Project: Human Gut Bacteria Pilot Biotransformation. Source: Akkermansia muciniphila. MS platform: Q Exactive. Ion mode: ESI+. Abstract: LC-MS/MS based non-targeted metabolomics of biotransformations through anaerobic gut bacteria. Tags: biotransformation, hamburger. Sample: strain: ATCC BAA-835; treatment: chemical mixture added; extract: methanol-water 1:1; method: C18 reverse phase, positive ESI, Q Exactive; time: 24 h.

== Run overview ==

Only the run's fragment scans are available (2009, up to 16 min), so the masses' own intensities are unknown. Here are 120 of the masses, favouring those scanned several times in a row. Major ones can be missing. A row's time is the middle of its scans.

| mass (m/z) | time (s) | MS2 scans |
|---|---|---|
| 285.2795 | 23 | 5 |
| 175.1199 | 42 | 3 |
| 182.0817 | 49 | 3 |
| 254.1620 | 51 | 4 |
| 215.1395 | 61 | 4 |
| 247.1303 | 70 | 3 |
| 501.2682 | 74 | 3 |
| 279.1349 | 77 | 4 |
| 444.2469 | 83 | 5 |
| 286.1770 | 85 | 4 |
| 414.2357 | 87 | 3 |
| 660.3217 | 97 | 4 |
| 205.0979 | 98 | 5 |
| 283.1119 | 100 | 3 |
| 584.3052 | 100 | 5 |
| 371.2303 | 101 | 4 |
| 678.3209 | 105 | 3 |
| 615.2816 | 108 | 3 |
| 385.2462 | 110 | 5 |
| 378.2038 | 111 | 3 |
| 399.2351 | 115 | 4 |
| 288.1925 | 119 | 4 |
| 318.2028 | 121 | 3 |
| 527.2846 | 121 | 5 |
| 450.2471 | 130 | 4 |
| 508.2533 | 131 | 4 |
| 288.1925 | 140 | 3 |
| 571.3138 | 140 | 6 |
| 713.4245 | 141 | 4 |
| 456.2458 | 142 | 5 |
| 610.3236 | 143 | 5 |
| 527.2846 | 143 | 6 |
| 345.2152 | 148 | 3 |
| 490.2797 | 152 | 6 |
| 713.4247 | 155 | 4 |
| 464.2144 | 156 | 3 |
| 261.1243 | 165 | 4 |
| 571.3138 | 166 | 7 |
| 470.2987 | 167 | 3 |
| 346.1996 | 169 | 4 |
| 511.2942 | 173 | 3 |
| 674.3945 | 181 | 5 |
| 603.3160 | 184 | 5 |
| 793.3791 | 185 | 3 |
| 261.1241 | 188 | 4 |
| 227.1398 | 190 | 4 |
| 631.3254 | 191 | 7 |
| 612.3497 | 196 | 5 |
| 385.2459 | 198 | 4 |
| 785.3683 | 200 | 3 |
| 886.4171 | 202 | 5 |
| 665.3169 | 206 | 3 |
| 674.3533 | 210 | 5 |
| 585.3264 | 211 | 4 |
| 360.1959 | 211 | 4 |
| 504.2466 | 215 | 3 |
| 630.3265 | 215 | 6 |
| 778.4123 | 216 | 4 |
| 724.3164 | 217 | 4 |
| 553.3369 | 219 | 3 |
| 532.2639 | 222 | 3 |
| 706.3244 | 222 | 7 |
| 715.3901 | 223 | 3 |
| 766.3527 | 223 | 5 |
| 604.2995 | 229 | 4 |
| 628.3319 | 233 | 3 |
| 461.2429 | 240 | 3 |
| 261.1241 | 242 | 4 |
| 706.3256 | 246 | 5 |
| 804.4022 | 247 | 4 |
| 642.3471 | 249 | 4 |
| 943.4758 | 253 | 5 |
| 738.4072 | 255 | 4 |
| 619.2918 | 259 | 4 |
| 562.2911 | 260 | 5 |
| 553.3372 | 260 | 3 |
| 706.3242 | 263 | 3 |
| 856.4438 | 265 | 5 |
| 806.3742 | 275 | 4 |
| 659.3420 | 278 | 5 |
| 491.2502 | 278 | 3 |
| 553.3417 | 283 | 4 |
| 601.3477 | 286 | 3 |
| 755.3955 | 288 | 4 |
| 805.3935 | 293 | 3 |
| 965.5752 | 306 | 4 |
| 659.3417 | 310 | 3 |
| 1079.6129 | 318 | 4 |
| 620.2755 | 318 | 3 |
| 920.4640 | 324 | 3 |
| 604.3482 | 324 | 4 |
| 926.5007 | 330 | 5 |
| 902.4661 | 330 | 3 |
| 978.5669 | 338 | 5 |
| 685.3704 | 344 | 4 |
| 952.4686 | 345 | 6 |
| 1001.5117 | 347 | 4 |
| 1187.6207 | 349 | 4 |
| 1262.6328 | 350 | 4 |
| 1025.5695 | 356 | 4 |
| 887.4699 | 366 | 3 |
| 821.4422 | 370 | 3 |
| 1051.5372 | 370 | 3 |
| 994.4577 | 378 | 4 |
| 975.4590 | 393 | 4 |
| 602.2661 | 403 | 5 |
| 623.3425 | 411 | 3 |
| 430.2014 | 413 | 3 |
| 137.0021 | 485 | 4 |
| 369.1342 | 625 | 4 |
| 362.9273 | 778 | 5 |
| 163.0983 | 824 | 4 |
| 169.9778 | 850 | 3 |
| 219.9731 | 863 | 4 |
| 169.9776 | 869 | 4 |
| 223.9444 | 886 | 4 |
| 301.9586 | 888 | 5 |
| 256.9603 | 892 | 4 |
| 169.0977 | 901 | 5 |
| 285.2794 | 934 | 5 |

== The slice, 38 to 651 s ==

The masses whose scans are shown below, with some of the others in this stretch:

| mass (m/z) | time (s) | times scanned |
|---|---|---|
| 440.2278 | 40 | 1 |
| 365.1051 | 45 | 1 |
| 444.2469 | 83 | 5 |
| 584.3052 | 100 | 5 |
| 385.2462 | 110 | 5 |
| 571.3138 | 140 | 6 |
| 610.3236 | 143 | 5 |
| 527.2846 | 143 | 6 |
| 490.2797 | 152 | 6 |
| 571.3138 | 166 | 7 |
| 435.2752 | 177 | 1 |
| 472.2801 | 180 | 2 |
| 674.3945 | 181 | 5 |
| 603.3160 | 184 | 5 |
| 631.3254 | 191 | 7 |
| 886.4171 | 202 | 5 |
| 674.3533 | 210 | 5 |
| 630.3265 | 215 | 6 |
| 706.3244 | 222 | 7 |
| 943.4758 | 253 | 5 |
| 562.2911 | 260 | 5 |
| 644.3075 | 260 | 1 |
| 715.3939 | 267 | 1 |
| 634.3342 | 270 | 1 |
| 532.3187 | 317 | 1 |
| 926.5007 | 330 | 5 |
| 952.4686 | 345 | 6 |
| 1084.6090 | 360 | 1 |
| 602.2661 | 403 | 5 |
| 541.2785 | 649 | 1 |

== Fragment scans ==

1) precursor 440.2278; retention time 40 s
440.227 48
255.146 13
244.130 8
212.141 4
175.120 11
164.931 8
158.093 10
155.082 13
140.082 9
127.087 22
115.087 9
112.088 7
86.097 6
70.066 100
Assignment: Ion C18H30N7O6+, likely [M+H]+ of C18H29N7O6; structure open. Estimated probability 0.85. Likely class: Polypeptides. This scan alone may not settle the call.
Peaks: 70.066 C4H8N+; 86.097 C5H12N+; 112.088 C5H10N3+; 115.087 C5H11N2O+; 127.087 C6H11N2O+; 140.082 C6H10N3O+; 155.082 C7H11N2O2+; 158.093 C6H12N3O2+; 175.120 C6H15N4O2+; 212.141 C10H18N3O2+; 244.130 C10H18N3O4+ (C8H12N4O2 lost); 255.146 C11H19N4O3+ (C7H11N3O3 lost); 440.227 precursor
Structure candidates for C18H29N7O6 [M+H]+, most likely first: N=C(N)NCCCC(NC(=O)C1CCCN1C(=O)CNC(=O)C1CCC(=O)N1)C(=O)O (in silico) (13%); other (87%)

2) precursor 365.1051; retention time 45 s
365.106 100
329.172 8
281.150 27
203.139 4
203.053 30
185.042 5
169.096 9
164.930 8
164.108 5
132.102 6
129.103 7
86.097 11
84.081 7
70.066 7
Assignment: Losses from the precursor: C6H12O6 to 185.042. Low-mass fragments fit 164.108 C10H14NO+, 132.102 C6H14NO2+, 129.103 C6H13N2O+, 86.097 C5H12N+, 84.081 C5H10N+. Often a marker: 86.097 (leucine or isoleucine immonium), 84.081 (lysine or pipecolate immonium); isomers are possible.

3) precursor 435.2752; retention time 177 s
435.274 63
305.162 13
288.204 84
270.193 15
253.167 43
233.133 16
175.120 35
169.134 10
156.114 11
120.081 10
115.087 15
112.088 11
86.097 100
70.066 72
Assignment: Low-mass fragments fit 169.134 C9H17N2O+, 156.114 C7H14N3O+, 120.081 C8H10N+, 115.087 C5H11N2O+, 86.097 C5H12N+. Often a marker: 86.097 (leucine or isoleucine immonium); isomers are possible.

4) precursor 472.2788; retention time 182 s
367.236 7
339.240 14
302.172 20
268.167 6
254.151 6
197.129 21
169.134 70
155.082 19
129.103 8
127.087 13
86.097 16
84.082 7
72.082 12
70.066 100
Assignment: Ion C21H38N5O7+, likely [M+H]+ of C21H37N5O7; structure open. This scan alone may not settle the call. Estimated probability 0.71.
Peaks: 70.066 C4H8N+; 72.082 C4H10N+; 84.082 C5H10N+; 86.097 C5H12N+; 127.087 C6H11N2O+; 129.103 C6H13N2O+; 155.082 C7H11N2O2+; 169.134 C9H17N2O+; 197.129 C10H17N2O2+; 254.151 C12H20N3O3+; 268.167 C13H22N3O3+; 302.172 C13H24N3O5+ (C8H14N2O2 lost); 367.236 C18H31N4O4+ (C3H7NO3 lost)

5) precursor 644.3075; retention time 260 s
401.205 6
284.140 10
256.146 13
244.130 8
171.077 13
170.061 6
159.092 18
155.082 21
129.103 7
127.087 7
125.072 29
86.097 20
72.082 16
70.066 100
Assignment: Ion C30H42N7O9+, likely [M+H]+ of C30H41N7O9; structure open. Estimated probability 0.88.
Peaks: 70.066 C4H8N+; 72.082 C4H10N+; 86.097 C5H12N+; 125.072 C6H9N2O+; 127.087 C6H11N2O+; 129.103 C6H13N2O+; 155.082 C7H11N2O2+; 159.092 C10H11N2+; 170.061 C11H8NO+; 171.077 C7H11N2O3+; 244.130 C10H18N3O4+; 256.146 C15H18N3O+; 284.140 C16H18N3O2+; 401.205 C17H29N4O7+
Structure candidates for C30H41N7O9 [M+H]+, most likely first: CC(C)C(NC(=O)C(CCC(N)=O)NC(=O)C(CC(=O)O)NC(=O)C(Cc1c[nH]c2ccccc12)NC(=O)C1CCCN1)C(=O)O (in silico) (19%); other (81%)

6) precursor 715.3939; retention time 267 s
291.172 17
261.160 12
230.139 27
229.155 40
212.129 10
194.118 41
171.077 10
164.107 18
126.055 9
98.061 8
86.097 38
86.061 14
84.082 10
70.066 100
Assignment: Low-mass fragments fit 171.077 C7H11N2O3+, 164.107 C10H14NO+, 126.055 C6H8NO2+, 98.061 C5H8NO+, 86.097 C5H12N+, 86.061 C4H8NO+, 84.082 C5H10N+. Often a marker: 86.097 (leucine or isoleucine immonium); isomers are possible.

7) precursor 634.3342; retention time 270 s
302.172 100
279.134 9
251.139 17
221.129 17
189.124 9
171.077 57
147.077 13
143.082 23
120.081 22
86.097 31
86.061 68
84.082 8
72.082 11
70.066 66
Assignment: Low-mass fragments fit 171.077 C7H11N2O3+, 147.077 C5H11N2O3+, 143.082 C6H11N2O2+, 120.081 C8H10N+, 86.097 C5H12N+, 86.061 C4H8NO+, 84.082 C5H10N+, 72.082 C4H10N+. Often a marker: 120.081 (phenylalanine immonium), 86.097 (leucine or isoleucine immonium); isomers are possible.

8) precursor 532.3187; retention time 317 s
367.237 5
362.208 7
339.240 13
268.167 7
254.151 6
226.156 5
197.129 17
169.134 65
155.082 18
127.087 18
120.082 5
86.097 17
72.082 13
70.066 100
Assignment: Low-mass fragments fit 169.134 C9H17N2O+, 155.082 C7H11N2O2+, 127.087 C6H11N2O+, 86.097 C5H12N+, 72.082 C4H10N+. Often a marker: 86.097 (leucine or isoleucine immonium); isomers are possible.

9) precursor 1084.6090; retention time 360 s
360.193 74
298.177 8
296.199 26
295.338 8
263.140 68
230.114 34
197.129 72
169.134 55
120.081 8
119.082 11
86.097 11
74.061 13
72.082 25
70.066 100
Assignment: Best ion formula, uncertain: C52H82N11O14+. Estimated probability 0.63.
Peaks: 70.066 C4H8N+; 72.082 C4H10N+; 74.061 C3H8NO+; 86.097 C5H12N+; 119.082 C4H11N2O2+; 120.081 C8H10N+; 169.134 C9H17N2O+; 197.129 C10H17N2O2+; 230.114 C9H16N3O4+; 263.140 C14H19N2O3+; 295.338 C21H43+; 296.199 C15H26N3O3+; 298.177 C14H24N3O4+
Structure candidates for C52H81N11O14 [M+H]+, most likely first: CC(C)C(NC(=O)C(NC(=O)C1CCCN1C(=O)C(NC(=O)C(CCC(N)=O)NC(=O)C(N)C(C)O)C(C)O)C(C)C)C(=O)NC(C(=O)N1CCCC1C(=O)N1CCCC1C(=O)NC(Cc1ccccc1)C(=O)O)C(C)C (28%); other (72%)

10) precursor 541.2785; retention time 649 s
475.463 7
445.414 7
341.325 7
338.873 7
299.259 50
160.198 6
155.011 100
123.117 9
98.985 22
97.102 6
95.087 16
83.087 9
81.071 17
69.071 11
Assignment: Tentatively the lipid LPI 15:0 (C24H47O12P, [M+H-H2O]+). Estimated probability 0.66.
Peaks: 69.071 C5H9+; 81.071 C6H9+; 95.087 C7H11+; 97.102 C7H13+; 98.985 H4O4P+; 123.117 C9H15+; 155.011 C3H8O5P+; 299.259 C18H35O3+

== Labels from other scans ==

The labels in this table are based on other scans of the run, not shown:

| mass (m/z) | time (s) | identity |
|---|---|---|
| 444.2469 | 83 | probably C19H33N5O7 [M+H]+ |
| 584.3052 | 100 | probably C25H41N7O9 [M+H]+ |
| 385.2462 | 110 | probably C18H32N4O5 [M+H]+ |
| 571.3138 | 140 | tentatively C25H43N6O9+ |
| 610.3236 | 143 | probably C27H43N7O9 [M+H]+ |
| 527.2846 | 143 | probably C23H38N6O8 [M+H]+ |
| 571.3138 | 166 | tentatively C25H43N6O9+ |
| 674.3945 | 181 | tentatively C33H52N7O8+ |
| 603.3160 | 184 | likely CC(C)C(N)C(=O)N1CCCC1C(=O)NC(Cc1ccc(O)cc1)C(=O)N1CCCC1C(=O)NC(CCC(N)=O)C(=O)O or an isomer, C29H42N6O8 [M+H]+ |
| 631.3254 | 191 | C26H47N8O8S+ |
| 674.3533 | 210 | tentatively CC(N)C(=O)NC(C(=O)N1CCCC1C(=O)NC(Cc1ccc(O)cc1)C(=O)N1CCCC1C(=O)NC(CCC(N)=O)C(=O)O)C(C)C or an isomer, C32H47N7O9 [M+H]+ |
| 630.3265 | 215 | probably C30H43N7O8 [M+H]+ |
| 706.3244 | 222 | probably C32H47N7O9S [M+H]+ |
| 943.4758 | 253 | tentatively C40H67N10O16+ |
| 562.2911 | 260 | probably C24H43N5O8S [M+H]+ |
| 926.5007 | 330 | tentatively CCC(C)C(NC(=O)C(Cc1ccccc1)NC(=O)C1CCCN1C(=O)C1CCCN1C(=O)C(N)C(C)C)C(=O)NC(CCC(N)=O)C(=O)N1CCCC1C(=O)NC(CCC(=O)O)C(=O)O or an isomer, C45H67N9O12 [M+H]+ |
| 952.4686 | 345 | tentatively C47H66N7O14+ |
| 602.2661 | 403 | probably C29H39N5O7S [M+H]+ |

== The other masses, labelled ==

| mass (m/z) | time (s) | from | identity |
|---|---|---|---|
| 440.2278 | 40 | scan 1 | probably C18H29N7O6 [M+H]+ |
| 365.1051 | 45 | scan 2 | unlabelled |
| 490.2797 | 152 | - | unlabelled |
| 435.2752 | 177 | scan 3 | unlabelled |
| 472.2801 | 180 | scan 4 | probably C21H37N5O7 [M+H]+ |
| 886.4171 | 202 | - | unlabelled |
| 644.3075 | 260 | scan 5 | probably C30H41N7O9 [M+H]+ |
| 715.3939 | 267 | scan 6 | unlabelled |
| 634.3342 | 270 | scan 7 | unlabelled |
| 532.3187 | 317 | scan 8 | unlabelled |
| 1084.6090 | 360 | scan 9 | tentatively C52H82N11O14+ |
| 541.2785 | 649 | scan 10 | tentatively LPI 15:0, C24H47O12P [M+H-H2O]+ |